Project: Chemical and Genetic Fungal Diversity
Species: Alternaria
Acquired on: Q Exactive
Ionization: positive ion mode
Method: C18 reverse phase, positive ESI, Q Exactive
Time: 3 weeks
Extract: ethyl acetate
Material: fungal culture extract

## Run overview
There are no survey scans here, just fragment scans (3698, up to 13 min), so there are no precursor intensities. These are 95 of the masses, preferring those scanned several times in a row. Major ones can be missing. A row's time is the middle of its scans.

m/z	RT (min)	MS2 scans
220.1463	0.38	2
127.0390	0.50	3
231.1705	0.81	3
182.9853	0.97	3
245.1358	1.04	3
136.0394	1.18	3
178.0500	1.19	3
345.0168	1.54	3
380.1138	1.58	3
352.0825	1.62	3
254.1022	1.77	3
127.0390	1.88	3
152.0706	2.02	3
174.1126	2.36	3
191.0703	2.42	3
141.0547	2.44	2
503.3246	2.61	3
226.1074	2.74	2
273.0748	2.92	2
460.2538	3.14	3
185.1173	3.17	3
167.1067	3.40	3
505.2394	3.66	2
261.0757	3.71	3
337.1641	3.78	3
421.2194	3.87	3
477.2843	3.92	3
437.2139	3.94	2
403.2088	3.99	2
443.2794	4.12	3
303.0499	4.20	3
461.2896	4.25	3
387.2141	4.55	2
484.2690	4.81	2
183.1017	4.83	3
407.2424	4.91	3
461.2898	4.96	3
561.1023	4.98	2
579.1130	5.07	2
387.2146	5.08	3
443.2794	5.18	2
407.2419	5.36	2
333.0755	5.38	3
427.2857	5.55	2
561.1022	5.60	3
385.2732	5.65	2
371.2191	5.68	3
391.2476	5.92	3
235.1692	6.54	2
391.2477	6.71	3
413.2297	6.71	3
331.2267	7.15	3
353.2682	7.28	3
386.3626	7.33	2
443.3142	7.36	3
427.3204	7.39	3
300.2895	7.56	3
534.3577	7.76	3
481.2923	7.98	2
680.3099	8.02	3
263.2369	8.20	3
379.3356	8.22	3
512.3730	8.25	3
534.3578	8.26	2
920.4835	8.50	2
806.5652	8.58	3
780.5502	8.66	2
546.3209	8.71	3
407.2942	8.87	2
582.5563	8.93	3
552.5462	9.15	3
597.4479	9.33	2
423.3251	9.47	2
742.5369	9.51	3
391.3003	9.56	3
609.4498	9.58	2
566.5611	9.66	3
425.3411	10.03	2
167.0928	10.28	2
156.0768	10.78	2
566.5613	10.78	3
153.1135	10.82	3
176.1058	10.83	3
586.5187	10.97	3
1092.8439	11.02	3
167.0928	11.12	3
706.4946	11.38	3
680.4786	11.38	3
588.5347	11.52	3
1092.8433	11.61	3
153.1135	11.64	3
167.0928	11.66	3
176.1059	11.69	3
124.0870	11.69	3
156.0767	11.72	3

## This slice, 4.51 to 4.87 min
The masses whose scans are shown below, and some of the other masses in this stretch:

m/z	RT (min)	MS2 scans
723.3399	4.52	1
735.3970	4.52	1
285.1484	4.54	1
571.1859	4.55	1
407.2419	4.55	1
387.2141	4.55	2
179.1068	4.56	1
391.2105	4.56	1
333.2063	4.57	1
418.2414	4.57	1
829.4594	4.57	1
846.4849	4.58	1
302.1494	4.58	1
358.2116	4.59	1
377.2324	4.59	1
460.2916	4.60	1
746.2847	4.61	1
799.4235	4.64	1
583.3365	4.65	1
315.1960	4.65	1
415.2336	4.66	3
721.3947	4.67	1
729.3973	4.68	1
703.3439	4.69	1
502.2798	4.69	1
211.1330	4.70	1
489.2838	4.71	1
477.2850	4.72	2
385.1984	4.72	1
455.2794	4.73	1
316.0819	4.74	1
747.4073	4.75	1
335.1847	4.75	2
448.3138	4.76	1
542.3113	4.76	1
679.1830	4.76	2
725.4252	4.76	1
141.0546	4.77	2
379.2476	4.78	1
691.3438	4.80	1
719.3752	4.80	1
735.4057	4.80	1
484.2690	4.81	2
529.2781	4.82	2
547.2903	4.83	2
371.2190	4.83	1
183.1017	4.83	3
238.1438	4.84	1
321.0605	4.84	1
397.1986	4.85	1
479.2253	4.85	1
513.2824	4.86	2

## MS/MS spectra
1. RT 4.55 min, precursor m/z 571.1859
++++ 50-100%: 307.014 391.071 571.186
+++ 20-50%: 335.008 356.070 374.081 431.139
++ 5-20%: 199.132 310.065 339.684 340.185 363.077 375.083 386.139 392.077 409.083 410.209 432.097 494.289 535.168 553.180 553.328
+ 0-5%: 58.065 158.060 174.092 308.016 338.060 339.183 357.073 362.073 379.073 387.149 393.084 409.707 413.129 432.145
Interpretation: Candidate ion formulas, none certain: C27H31N4O8S+, score 0.08.

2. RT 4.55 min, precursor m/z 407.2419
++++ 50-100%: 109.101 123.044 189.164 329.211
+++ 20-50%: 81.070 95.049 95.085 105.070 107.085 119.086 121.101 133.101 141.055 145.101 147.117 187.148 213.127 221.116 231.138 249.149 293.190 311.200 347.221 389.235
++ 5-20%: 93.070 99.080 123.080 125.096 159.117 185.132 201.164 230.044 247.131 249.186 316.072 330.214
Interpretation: Ion C23H35O6+, likely [M+H]+ of C23H34O6; structure open. Confidence 0.80.
Peak formulas, by exact mass:
m/z 347.221 C21H31O4+ (C2H4O2 lost)
m/z 329.211 C21H29O3+ (C2H6O3 lost)
m/z 311.200 C21H27O2+
m/z 293.190 C21H25O+
m/z 249.186 C16H25O2+ (C7H10O4 lost)
m/z 249.149 C15H21O3+ (C8H14O3 lost)
m/z 231.138 C15H19O2+ (C8H16O4 lost)
m/z 221.116 C13H17O3+ (C10H18O3 lost)
m/z 213.127 C15H17O+ (C8H18O5 lost)
m/z 201.164 C15H21+
m/z 189.164 C14H21+
m/z 187.148 C14H19+
m/z 185.132 C14H17+
m/z 159.117 C12H15+
m/z 147.117 C11H15+
m/z 145.101 C11H13+
m/z 141.055 C7H9O3+
m/z 133.101 C10H13+
m/z 125.096 C8H13O+
m/z 123.080 C8H11O+
m/z 123.044 C7H7O2+
m/z 119.086 C9H11+
m/z 109.101 C8H13+
m/z 107.085 C8H11+
m/z 105.070 C8H9+
m/z 99.080 C6H11O+
m/z 95.085 C7H11+
m/z 95.049 C6H7O+
m/z 93.070 C7H9+
m/z 81.070 C6H9+

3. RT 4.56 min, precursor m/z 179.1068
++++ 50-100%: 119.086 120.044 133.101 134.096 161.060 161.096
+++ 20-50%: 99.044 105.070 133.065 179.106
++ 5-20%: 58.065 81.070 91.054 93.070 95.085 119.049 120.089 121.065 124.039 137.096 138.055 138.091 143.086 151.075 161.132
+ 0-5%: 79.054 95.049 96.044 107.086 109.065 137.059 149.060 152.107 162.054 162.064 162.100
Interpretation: Ion C11H15O2+, likely [M+H]+ of C11H14O2; structure open. Confidence 0.88.
Peak formulas, by exact mass:
m/z 179.106 C11H15O2+ precursor
m/z 161.096 C11H13O+ (H2O lost)
m/z 151.075 C9H11O2+ (C2H4 lost)
m/z 143.086 C11H11+ (2 H2O lost)
m/z 137.096 C9H13O+ (C2H2O lost)
m/z 137.059 C8H9O2+ (C3H6 lost)
m/z 133.101 C10H13+ (CH2O2 lost)
m/z 133.065 C9H9O+ (C2H6O lost)
m/z 121.065 C8H9O+ (C3H6O lost)
m/z 119.086 C9H11+ (C2H4O2 lost)
m/z 119.049 C8H7O+ (C3H8O lost)
m/z 107.086 C8H11+ (C3H4O2 lost)
m/z 105.070 C8H9+ (C3H6O2 lost)
m/z 99.044 C5H7O2+ (C6H8 lost)
m/z 95.085 C7H11+ (C4H4O2 lost)
m/z 93.070 C7H9+ (C4H6O2 lost)
m/z 91.054 C7H7+ (C4H8O2 lost)
m/z 81.070 C6H9+ (C5H6O2 lost)

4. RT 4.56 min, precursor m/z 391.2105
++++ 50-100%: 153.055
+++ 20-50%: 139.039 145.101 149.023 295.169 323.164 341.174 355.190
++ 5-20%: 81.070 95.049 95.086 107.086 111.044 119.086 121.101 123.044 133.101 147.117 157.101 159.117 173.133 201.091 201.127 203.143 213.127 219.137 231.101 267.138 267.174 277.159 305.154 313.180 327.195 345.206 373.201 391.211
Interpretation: Ion C22H31O6+, likely [M+H]+ of C22H30O6; structure open. Confidence 0.97. Likely class: Prenol lipids.
Peak formulas, by exact mass:
m/z 391.211 C22H31O6+ precursor
m/z 373.201 C22H29O5+ (H2O lost)
m/z 355.190 C22H27O4+ (2 H2O lost)
m/z 345.206 C21H29O4+ (CH2O2 lost)
m/z 341.174 C21H25O4+
m/z 327.195 C21H27O3+ (CH2O2 + H2O lost)
m/z 323.164 C21H23O3+
m/z 313.180 C20H25O3+ (C2H6O3 lost)
m/z 305.154 C21H21O2+
m/z 295.169 C20H23O2+
m/z 277.159 C20H21O+
m/z 267.174 C19H23O+ (C3H8O5 lost)
m/z 231.101 C14H15O3+ (C8H16O3 lost)
m/z 213.127 C15H17O+ (C7H14O5 lost)
m/z 203.143 C14H19O+ (C8H12O5 lost)
m/z 201.127 C14H17O+ (C8H14O5 lost)
m/z 201.091 C13H13O2+ (C9H18O4 lost)
m/z 173.133 C13H17+
m/z 159.117 C12H15+
m/z 157.101 C12H13+
m/z 153.055 C8H9O3+
m/z 149.023 C8H5O3+
m/z 147.117 C11H15+
m/z 145.101 C11H13+
m/z 139.039 C7H7O3+
m/z 133.101 C10H13+
m/z 123.044 C7H7O2+
m/z 119.086 C9H11+
m/z 111.044 C6H7O2+
m/z 107.086 C8H11+
m/z 95.086 C7H11+
m/z 95.049 C6H7O+
m/z 81.070 C6H9+

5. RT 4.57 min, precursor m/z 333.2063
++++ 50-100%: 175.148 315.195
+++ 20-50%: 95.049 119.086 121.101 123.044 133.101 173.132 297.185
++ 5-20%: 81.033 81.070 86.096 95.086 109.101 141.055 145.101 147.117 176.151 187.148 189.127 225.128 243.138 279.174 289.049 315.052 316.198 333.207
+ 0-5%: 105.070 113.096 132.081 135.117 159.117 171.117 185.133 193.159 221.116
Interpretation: Ion formula C20H29O4+; adduct and structure open. Confidence 1.00.
Peak formulas, by exact mass:
m/z 333.207 C20H29O4+ precursor
m/z 315.195 C20H27O3+ (H2O lost)
m/z 297.185 C20H25O2+ (2 H2O lost)
m/z 279.174 C20H23O+ (3 H2O lost)
m/z 243.138 C16H19O2+ (C4H10O2 lost)
m/z 193.159 C13H21O+ (C7H8O3 lost)
m/z 189.127 C13H17O+ (C7H12O3 lost)
m/z 187.148 C14H19+ (C6H10O4 lost)
m/z 185.133 C14H17+ (C6H12O4 lost)
m/z 175.148 C13H19+ (C7H10O4 lost)
m/z 173.132 C13H17+ (C7H12O4 lost)
m/z 171.117 C13H15+ (C7H14O4 lost)
m/z 159.117 C12H15+ (C8H14O4 lost)
m/z 147.117 C11H15+ (C9H14O4 lost)
m/z 145.101 C11H13+ (C9H16O4 lost)
m/z 141.055 C7H9O3+ (C13H20O lost)
m/z 135.117 C10H15+ (C10H14O4 lost)
m/z 133.101 C10H13+
m/z 123.044 C7H7O2+
m/z 119.086 C9H11+
m/z 113.096 C7H13O+
m/z 109.101 C8H13+
m/z 105.070 C8H9+
m/z 95.086 C7H11+
m/z 95.049 C6H7O+
m/z 81.070 C6H9+
m/z 81.033 C5H5O+

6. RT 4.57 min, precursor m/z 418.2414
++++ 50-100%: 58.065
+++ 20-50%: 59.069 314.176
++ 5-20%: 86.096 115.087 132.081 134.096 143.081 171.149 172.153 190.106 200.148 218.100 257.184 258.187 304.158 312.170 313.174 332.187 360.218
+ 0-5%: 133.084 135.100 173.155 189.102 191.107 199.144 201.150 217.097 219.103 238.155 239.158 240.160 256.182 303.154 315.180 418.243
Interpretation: Fragments with one fitting formula: 171.149 C9H19N2O+, 143.081 C6H11N2O2+, 134.096 C9H12N+, 132.081 C9H10N+, 115.087 C5H11N2O+, 86.096 C5H12N+, 58.065 C3H8N+.

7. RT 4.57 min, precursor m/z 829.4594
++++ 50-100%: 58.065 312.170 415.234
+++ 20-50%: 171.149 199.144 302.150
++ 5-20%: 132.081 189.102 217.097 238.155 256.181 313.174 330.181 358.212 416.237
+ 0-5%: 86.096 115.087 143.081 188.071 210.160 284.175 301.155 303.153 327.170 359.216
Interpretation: Best ion formula, uncertain: C44H61N8O8+. Confidence 0.81.
Peak formulas, by exact mass:
m/z 358.212 C20H28N3O3+
m/z 330.181 C18H24N3O3+
m/z 312.170 C18H22N3O2+
m/z 302.150 C16H20N3O3+
m/z 256.181 C16H22N3+
m/z 238.155 C12H20N3O2+
m/z 217.097 C12H13N2O2+
m/z 199.144 C10H19N2O2+
m/z 189.102 C11H13N2O+
m/z 171.149 C9H19N2O+
m/z 132.081 C9H10N+
m/z 115.087 C5H11N2O+
m/z 86.096 C5H12N+
m/z 58.065 C3H8N+

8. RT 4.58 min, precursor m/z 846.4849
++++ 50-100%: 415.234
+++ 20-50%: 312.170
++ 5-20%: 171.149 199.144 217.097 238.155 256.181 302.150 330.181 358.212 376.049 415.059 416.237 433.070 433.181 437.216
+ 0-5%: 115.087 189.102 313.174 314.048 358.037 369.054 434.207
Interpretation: Likely Tentoxin, CC(C)CC1NC(=O)C(C)N(C)C(=O)CNC(=O)C(=Cc2ccccc2)N(C)C1=O or a close isomer (C22H30N4O4, [2M+NH4]+). Another ion of the same compound would help confirm this. Confidence 0.73.
Peak formulas, by exact mass:
m/z 433.181 C30H25O3+
m/z 358.212 C20H28N3O3+
m/z 330.181 C18H24N3O3+
m/z 312.170 C18H22N3O2+
m/z 302.150 C16H20N3O3+
m/z 256.181 C16H22N3+
m/z 238.155 C12H20N3O2+
m/z 217.097 C12H13N2O2+
m/z 199.144 C10H19N2O2+
m/z 171.149 C9H19N2O+

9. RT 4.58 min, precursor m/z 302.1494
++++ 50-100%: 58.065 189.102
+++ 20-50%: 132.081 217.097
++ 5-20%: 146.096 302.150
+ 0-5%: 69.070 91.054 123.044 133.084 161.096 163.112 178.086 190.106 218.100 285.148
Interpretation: Ion C16H20N3O3+, likely [M+H]+ of C16H19N3O3; structure open. Confidence 0.74.
Peak formulas, by exact mass:
m/z 302.150 C16H20N3O3+ precursor
m/z 217.097 C12H13N2O2+ (C4H7NO lost)
m/z 189.102 C11H13N2O+ (C5H7NO2 lost)
m/z 163.112 C11H15O+ (C5H5N3O2 lost)
m/z 146.096 C10H12N+ (C6H8N2O3 lost)
m/z 132.081 C9H10N+ (C7H10N2O3 lost)
m/z 58.065 C3H8N+
Possible structures for C16H19N3O3 [M+H]+ (probability):
CC1C(=O)N(C)C(=Cc2ccccc2)C(=O)NCC(=O)N1C (in silico) 0.15
none of these 0.85

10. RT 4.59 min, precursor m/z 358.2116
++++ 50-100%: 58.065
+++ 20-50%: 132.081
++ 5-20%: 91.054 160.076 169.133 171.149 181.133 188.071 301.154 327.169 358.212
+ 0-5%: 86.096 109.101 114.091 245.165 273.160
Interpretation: Best ion formula, uncertain: C20H28N3O3+. Confidence 0.79.
Peak formulas, by exact mass:
m/z 358.212 C20H28N3O3+ precursor
m/z 327.169 C19H23N2O3+ (CH5N lost)
m/z 301.154 C17H21N2O3+ (C3H7N lost)
m/z 188.071 C11H10NO2+ (C9H18N2O lost)
m/z 181.133 C10H17N2O+ (C10H11NO2 lost)
m/z 171.149 C9H19N2O+ (C11H9NO2 lost)
m/z 169.133 C9H17N2O+ (C11H11NO2 lost)
m/z 160.076 C10H10NO+ (C10H18N2O2 lost)
m/z 132.081 C9H10N+
m/z 114.091 C6H12NO+
m/z 91.054 C7H7+
m/z 58.065 C3H8N+

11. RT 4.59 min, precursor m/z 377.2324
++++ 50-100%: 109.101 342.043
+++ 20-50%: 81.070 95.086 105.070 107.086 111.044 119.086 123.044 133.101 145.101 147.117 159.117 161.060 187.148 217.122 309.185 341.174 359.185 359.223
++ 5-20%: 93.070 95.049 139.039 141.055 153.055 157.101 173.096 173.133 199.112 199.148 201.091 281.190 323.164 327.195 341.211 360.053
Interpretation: Ion C22H33O5+, likely [M+H]+ of C22H32O5; structure open. Confidence 0.83. Likely class: Prenol lipids.
Peak formulas, by exact mass:
m/z 359.223 C22H31O4+ (H2O lost)
m/z 341.211 C22H29O3+ (2 H2O lost)
m/z 327.195 C21H27O3+
m/z 309.185 C21H25O2+
m/z 281.190 C20H25O+
m/z 217.122 C14H17O2+ (C8H16O3 lost)
m/z 201.091 C13H13O2+ (C9H20O3 lost)
m/z 199.148 C15H19+ (C7H14O5 lost)
m/z 199.112 C14H15O+ (C8H18O4 lost)
m/z 187.148 C14H19+ (C8H14O5 lost)
m/z 173.133 C13H17+
m/z 173.096 C12H13O+
m/z 161.060 C10H9O2+
m/z 159.117 C12H15+
m/z 157.101 C12H13+
m/z 153.055 C8H9O3+
m/z 147.117 C11H15+
m/z 145.101 C11H13+
m/z 141.055 C7H9O3+
m/z 139.039 C7H7O3+
m/z 133.101 C10H13+
m/z 123.044 C7H7O2+
m/z 119.086 C9H11+
m/z 111.044 C6H7O2+
m/z 109.101 C8H13+
m/z 107.086 C8H11+
m/z 105.070 C8H9+
m/z 95.086 C7H11+
m/z 95.049 C6H7O+
m/z 93.070 C7H9+
m/z 81.070 C6H9+

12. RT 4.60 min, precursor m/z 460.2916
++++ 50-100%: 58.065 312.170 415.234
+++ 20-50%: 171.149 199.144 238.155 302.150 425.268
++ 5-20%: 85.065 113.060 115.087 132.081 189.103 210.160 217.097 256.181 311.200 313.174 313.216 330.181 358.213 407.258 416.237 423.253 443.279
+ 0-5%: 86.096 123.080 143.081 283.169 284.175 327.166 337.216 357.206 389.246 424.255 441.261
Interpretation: Candidate ion formulas, none certain: C24H38N5O4+, score 0.15. Neutral losses: C2H7N to 415.234. Fragments with one fitting formula: 171.149 C9H19N2O+, 132.081 C9H10N+, 115.087 C5H11N2O+, 113.060 C6H9O2+, 85.065 C5H9O+, 58.065 C3H8N+.

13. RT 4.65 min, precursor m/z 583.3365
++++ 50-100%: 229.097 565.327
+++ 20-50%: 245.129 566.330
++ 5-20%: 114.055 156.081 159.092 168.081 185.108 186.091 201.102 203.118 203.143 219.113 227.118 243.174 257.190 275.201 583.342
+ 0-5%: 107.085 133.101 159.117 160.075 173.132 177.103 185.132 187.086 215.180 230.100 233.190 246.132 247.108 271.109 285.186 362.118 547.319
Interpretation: Candidate ion formulas, none certain: C33H47N2O7+, score 0.55; C27H48N6O6P+, score 0.10. Under C33H47N2O7+: fragments: 565.327 C33H45N2O6+, 275.201 C18H27O2+, 257.190 C18H25O+, 247.108 C13H15N2O3+, 245.129 C14H17N2O2+, 243.174 C17H23O+, 229.097 C13H13N2O2+, 227.118 C14H15N2O+, 219.113 C12H15N2O2+, 215.180 C16H23+, 203.143 C14H19O+, 203.118 C12H15N2O+, 201.102 C12H13N2O+, 186.091 C12H12NO+, 185.108 C12H13N2+, 168.081 C12H10N+, 160.075 C10H10NO+, 159.117 C12H15+, 159.092 C10H11N2+, 156.081 C11H10N+, 114.055 C5H8NO2+. Neutral losses: H2O to 565.327.

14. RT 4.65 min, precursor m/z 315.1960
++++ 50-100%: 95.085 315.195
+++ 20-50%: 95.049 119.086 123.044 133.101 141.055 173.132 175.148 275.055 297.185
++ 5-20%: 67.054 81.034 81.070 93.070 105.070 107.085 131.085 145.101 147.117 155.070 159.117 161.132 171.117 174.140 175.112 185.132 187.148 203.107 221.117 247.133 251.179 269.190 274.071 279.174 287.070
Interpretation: Ion formula C20H27O3+; adduct and structure open. Confidence 1.00.
Peak formulas, by exact mass:
m/z 315.195 C20H27O3+ precursor
m/z 297.185 C20H25O2+ (H2O lost)
m/z 279.174 C20H23O+ (2 H2O lost)
m/z 269.190 C19H25O+ (CH2O2 lost)
m/z 251.179 C19H23+ (CH2O2 + H2O lost)
m/z 247.133 C15H19O3+ (C5H8 lost)
m/z 221.117 C13H17O3+ (C7H10 lost)
m/z 203.107 C13H15O2+ (C7H12O lost)
m/z 187.148 C14H19+ (C6H8O3 lost)
m/z 185.132 C14H17+ (C6H10O3 lost)
m/z 175.148 C13H19+ (C7H8O3 lost)
m/z 175.112 C12H15O+ (C8H12O2 lost)
m/z 173.132 C13H17+ (C7H10O3 lost)
m/z 171.117 C13H15+ (C7H12O3 lost)
m/z 161.132 C12H17+ (C8H10O3 lost)
m/z 159.117 C12H15+ (C8H12O3 lost)
m/z 155.070 C8H11O3+ (C12H16 lost)
m/z 147.117 C11H15+ (C9H12O3 lost)
m/z 145.101 C11H13+ (C9H14O3 lost)
m/z 141.055 C7H9O3+ (C13H18 lost)
m/z 133.101 C10H13+ (C10H14O3 lost)
m/z 131.085 C10H11+ (C10H16O3 lost)
m/z 123.044 C7H7O2+ (C13H20O lost)
m/z 119.086 C9H11+ (C11H16O3 lost)
m/z 107.085 C8H11+
m/z 105.070 C8H9+
m/z 95.085 C7H11+
m/z 95.049 C6H7O+
m/z 93.070 C7H9+
m/z 81.070 C6H9+
m/z 81.034 C5H5O+
m/z 67.054 C5H7+

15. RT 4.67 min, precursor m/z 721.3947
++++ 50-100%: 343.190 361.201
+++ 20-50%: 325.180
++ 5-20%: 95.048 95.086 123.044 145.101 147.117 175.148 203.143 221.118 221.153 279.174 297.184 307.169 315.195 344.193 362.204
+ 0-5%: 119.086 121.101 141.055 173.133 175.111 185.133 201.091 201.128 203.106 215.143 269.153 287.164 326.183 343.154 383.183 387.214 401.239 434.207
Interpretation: Ion formula C42H57O10+; adduct and structure open. Confidence 0.99.
Peak formulas, by exact mass:
m/z 361.201 C21H29O5+
m/z 343.190 C21H27O4+
m/z 325.180 C21H25O3+
m/z 315.195 C20H27O3+
m/z 307.169 C21H23O2+
m/z 297.184 C20H25O2+
m/z 279.174 C20H23O+
m/z 221.153 C14H21O2+
m/z 221.118 C13H17O3+
m/z 215.143 C15H19O+
m/z 203.143 C14H19O+
m/z 201.091 C13H13O2+
m/z 175.148 C13H19+
m/z 147.117 C11H15+
m/z 145.101 C11H13+
m/z 141.055 C7H9O3+
m/z 123.044 C7H7O2+
m/z 95.086 C7H11+

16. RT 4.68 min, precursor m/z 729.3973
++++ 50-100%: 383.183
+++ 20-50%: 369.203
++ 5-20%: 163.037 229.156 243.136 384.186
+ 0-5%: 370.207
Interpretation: Best ion formula, uncertain: C42H58NaO9+. Another ion of the same compound would help confirm this. Confidence 0.82.
Peak formulas, by exact mass:
m/z 383.183 C21H28NaO5+
m/z 369.203 C21H30NaO4+
m/z 243.136 C14H20NaO2+
m/z 229.156 C14H22NaO+
m/z 163.037 C7H8NaO3+

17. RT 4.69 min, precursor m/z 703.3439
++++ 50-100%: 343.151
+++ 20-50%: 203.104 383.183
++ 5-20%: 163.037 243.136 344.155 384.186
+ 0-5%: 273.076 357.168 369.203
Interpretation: Candidate ion formulas, none certain: C39H52NaO10+, score 0.39.

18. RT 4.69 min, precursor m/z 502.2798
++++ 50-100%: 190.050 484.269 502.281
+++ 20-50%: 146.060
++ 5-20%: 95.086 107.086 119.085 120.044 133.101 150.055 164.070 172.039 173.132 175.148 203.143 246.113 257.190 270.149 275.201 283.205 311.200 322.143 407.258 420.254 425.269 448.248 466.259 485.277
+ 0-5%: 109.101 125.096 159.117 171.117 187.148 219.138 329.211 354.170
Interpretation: Ion formula C28H40NO7+; adduct and structure open. Confidence 0.97.
Peak formulas, by exact mass:
m/z 502.281 C28H40NO7+ precursor
m/z 485.277 C28H39NO6+•
m/z 484.269 C28H38NO6+ (H2O lost)
m/z 466.259 C28H36NO5+ (2 H2O lost)
m/z 448.248 C28H34NO4+ (3 H2O lost)
m/z 425.269 C27H37O4+ (CH3NO3 lost)
m/z 420.254 C27H34NO3+
m/z 407.258 C27H35O3+ (CH5NO4 lost)
m/z 354.170 C21H24NO4+ (C7H16O3 lost)
m/z 329.211 C21H29O3+ (C7H11NO4 lost)
m/z 311.200 C21H27O2+ (C7H13NO5 lost)
m/z 283.205 C20H27O+
m/z 275.201 C18H27O2+
m/z 270.149 C17H20NO2+
m/z 257.190 C18H25O+
m/z 246.113 C14H16NO3+
m/z 219.138 C14H19O2+
m/z 203.143 C14H19O+
m/z 190.050 C10H8NO3+
m/z 187.148 C14H19+
m/z 175.148 C13H19+
m/z 173.132 C13H17+
m/z 172.039 C10H6NO2+
m/z 171.117 C13H15+
m/z 164.070 C9H10NO2+
m/z 159.117 C12H15+
m/z 150.055 C8H8NO2+
m/z 146.060 C9H8NO+
m/z 133.101 C10H13+
m/z 125.096 C8H13O+
m/z 120.044 C7H6NO+
m/z 119.085 C9H11+
m/z 109.101 C8H13+
m/z 107.086 C8H11+
m/z 95.086 C7H11+

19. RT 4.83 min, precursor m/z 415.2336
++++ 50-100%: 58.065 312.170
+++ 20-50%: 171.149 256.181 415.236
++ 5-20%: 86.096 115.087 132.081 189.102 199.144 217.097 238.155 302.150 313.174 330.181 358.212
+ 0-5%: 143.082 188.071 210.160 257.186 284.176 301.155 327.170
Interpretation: C22H30N4O4, seen as [M+H]+. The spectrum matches Tentoxin, CC(C)CC1NC(=O)C(C)N(C)C(=O)CNC(=O)C(=Cc2ccccc2)N(C)C1=O (MSI level 2). A positional isomer or stereoisomer could give the same spectrum.
Peak formulas, by exact mass:
m/z 415.236 C22H31N4O4+ precursor
m/z 358.212 C20H28N3O3+ (C2H3NO lost)
m/z 330.181 C18H24N3O3+ (C4H7NO lost)
m/z 327.170 C19H23N2O3+ (C3H8N2O lost)
m/z 312.170 C18H22N3O2+ (C4H9NO2 lost)
m/z 302.150 C16H20N3O3+ (C6H11NO lost)
m/z 301.155 C17H21N2O3+ (C5H10N2O lost)
m/z 284.176 C17H22N3O+ (C5H9NO3 lost)
m/z 256.181 C16H22N3+ (C6H9NO4 lost)
m/z 238.155 C12H20N3O2+ (C10H11NO2 lost)
m/z 217.097 C12H13N2O2+ (C10H18N2O2 lost)
m/z 210.160 C11H20N3O+
m/z 199.144 C10H19N2O2+
m/z 189.102 C11H13N2O+
m/z 188.071 C11H10NO2+
m/z 171.149 C9H19N2O+
m/z 143.082 C6H11N2O2+
m/z 132.081 C9H10N+
m/z 115.087 C5H11N2O+
m/z 86.096 C5H12N+
m/z 58.065 C3H8N+

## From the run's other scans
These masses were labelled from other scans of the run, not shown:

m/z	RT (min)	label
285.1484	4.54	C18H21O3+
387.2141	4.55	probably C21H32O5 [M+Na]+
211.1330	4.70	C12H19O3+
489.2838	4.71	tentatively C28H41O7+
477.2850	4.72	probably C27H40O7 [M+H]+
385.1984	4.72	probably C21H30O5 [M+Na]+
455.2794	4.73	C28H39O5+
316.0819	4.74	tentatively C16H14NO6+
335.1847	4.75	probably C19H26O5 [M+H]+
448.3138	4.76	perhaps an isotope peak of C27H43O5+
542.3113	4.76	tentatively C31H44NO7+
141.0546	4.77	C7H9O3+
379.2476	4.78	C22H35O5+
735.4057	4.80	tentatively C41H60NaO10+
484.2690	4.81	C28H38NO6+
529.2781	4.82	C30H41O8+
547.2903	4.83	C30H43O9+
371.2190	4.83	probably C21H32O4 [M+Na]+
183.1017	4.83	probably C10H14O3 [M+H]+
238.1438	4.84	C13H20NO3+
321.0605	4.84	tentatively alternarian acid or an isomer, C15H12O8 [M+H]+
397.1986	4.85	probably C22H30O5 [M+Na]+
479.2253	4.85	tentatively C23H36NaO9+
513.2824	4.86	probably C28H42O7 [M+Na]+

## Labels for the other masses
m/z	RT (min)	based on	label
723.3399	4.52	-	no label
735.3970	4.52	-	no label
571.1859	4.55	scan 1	no label
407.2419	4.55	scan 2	probably C23H34O6 [M+H]+
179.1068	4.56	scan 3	probably C11H14O2 [M+H]+
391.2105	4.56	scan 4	probably C22H30O6 [M+H]+
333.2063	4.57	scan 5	C20H29O4+
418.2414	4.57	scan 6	no label
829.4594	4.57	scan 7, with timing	probably [2M+H]+ of the molecule that gives 846.4849 (likely Tentoxin or an isomer)
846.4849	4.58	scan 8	likely Tentoxin or an isomer, C22H30N4O4 [2M+NH4]+
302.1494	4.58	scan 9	probably C16H19N3O3 [M+H]+
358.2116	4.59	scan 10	tentatively C20H28N3O3+
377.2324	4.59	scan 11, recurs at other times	probably C22H32O5 [M+H]+ (perhaps background, or a peak's tail)
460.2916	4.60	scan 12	no label
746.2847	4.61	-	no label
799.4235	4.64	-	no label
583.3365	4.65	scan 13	no label
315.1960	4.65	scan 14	C20H27O3+
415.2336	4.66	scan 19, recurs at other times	putatively Tentoxin or an isomer, C22H30N4O4 [M+H]+ (perhaps background, or a peak's tail)
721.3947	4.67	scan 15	C42H57O10+
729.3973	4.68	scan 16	tentatively C42H58NaO9+
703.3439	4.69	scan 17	no label
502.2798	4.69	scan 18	C28H40NO7+
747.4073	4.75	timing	probably [2M+Na]+ of the molecule that gives 385.1984 (C21H30O5)
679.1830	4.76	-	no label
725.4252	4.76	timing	probably [2M+H]+ of the molecule that gives 385.1984 (C21H30O5)
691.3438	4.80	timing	probably [2M+Na]+ of the molecule that gives 335.1847 (C19H26O5)
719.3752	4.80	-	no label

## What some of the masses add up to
- At 4.58 min, 2 masses probably come from one molecule, likely Tentoxin or an isomer (C22H30N4O4): 846.4849 [2M+NH4]+ and 829.4594 [2M+H]+.
- At 4.72 min, 3 masses probably come from one molecule, C21H30O5: 385.1984 [M+Na]+, 725.4252 [2M+H]+ and 747.4073 [2M+Na]+.
- At 4.75 min, 2 masses probably come from one molecule, C19H26O5: 335.1847 [M+H]+ and 691.3438 [2M+Na]+.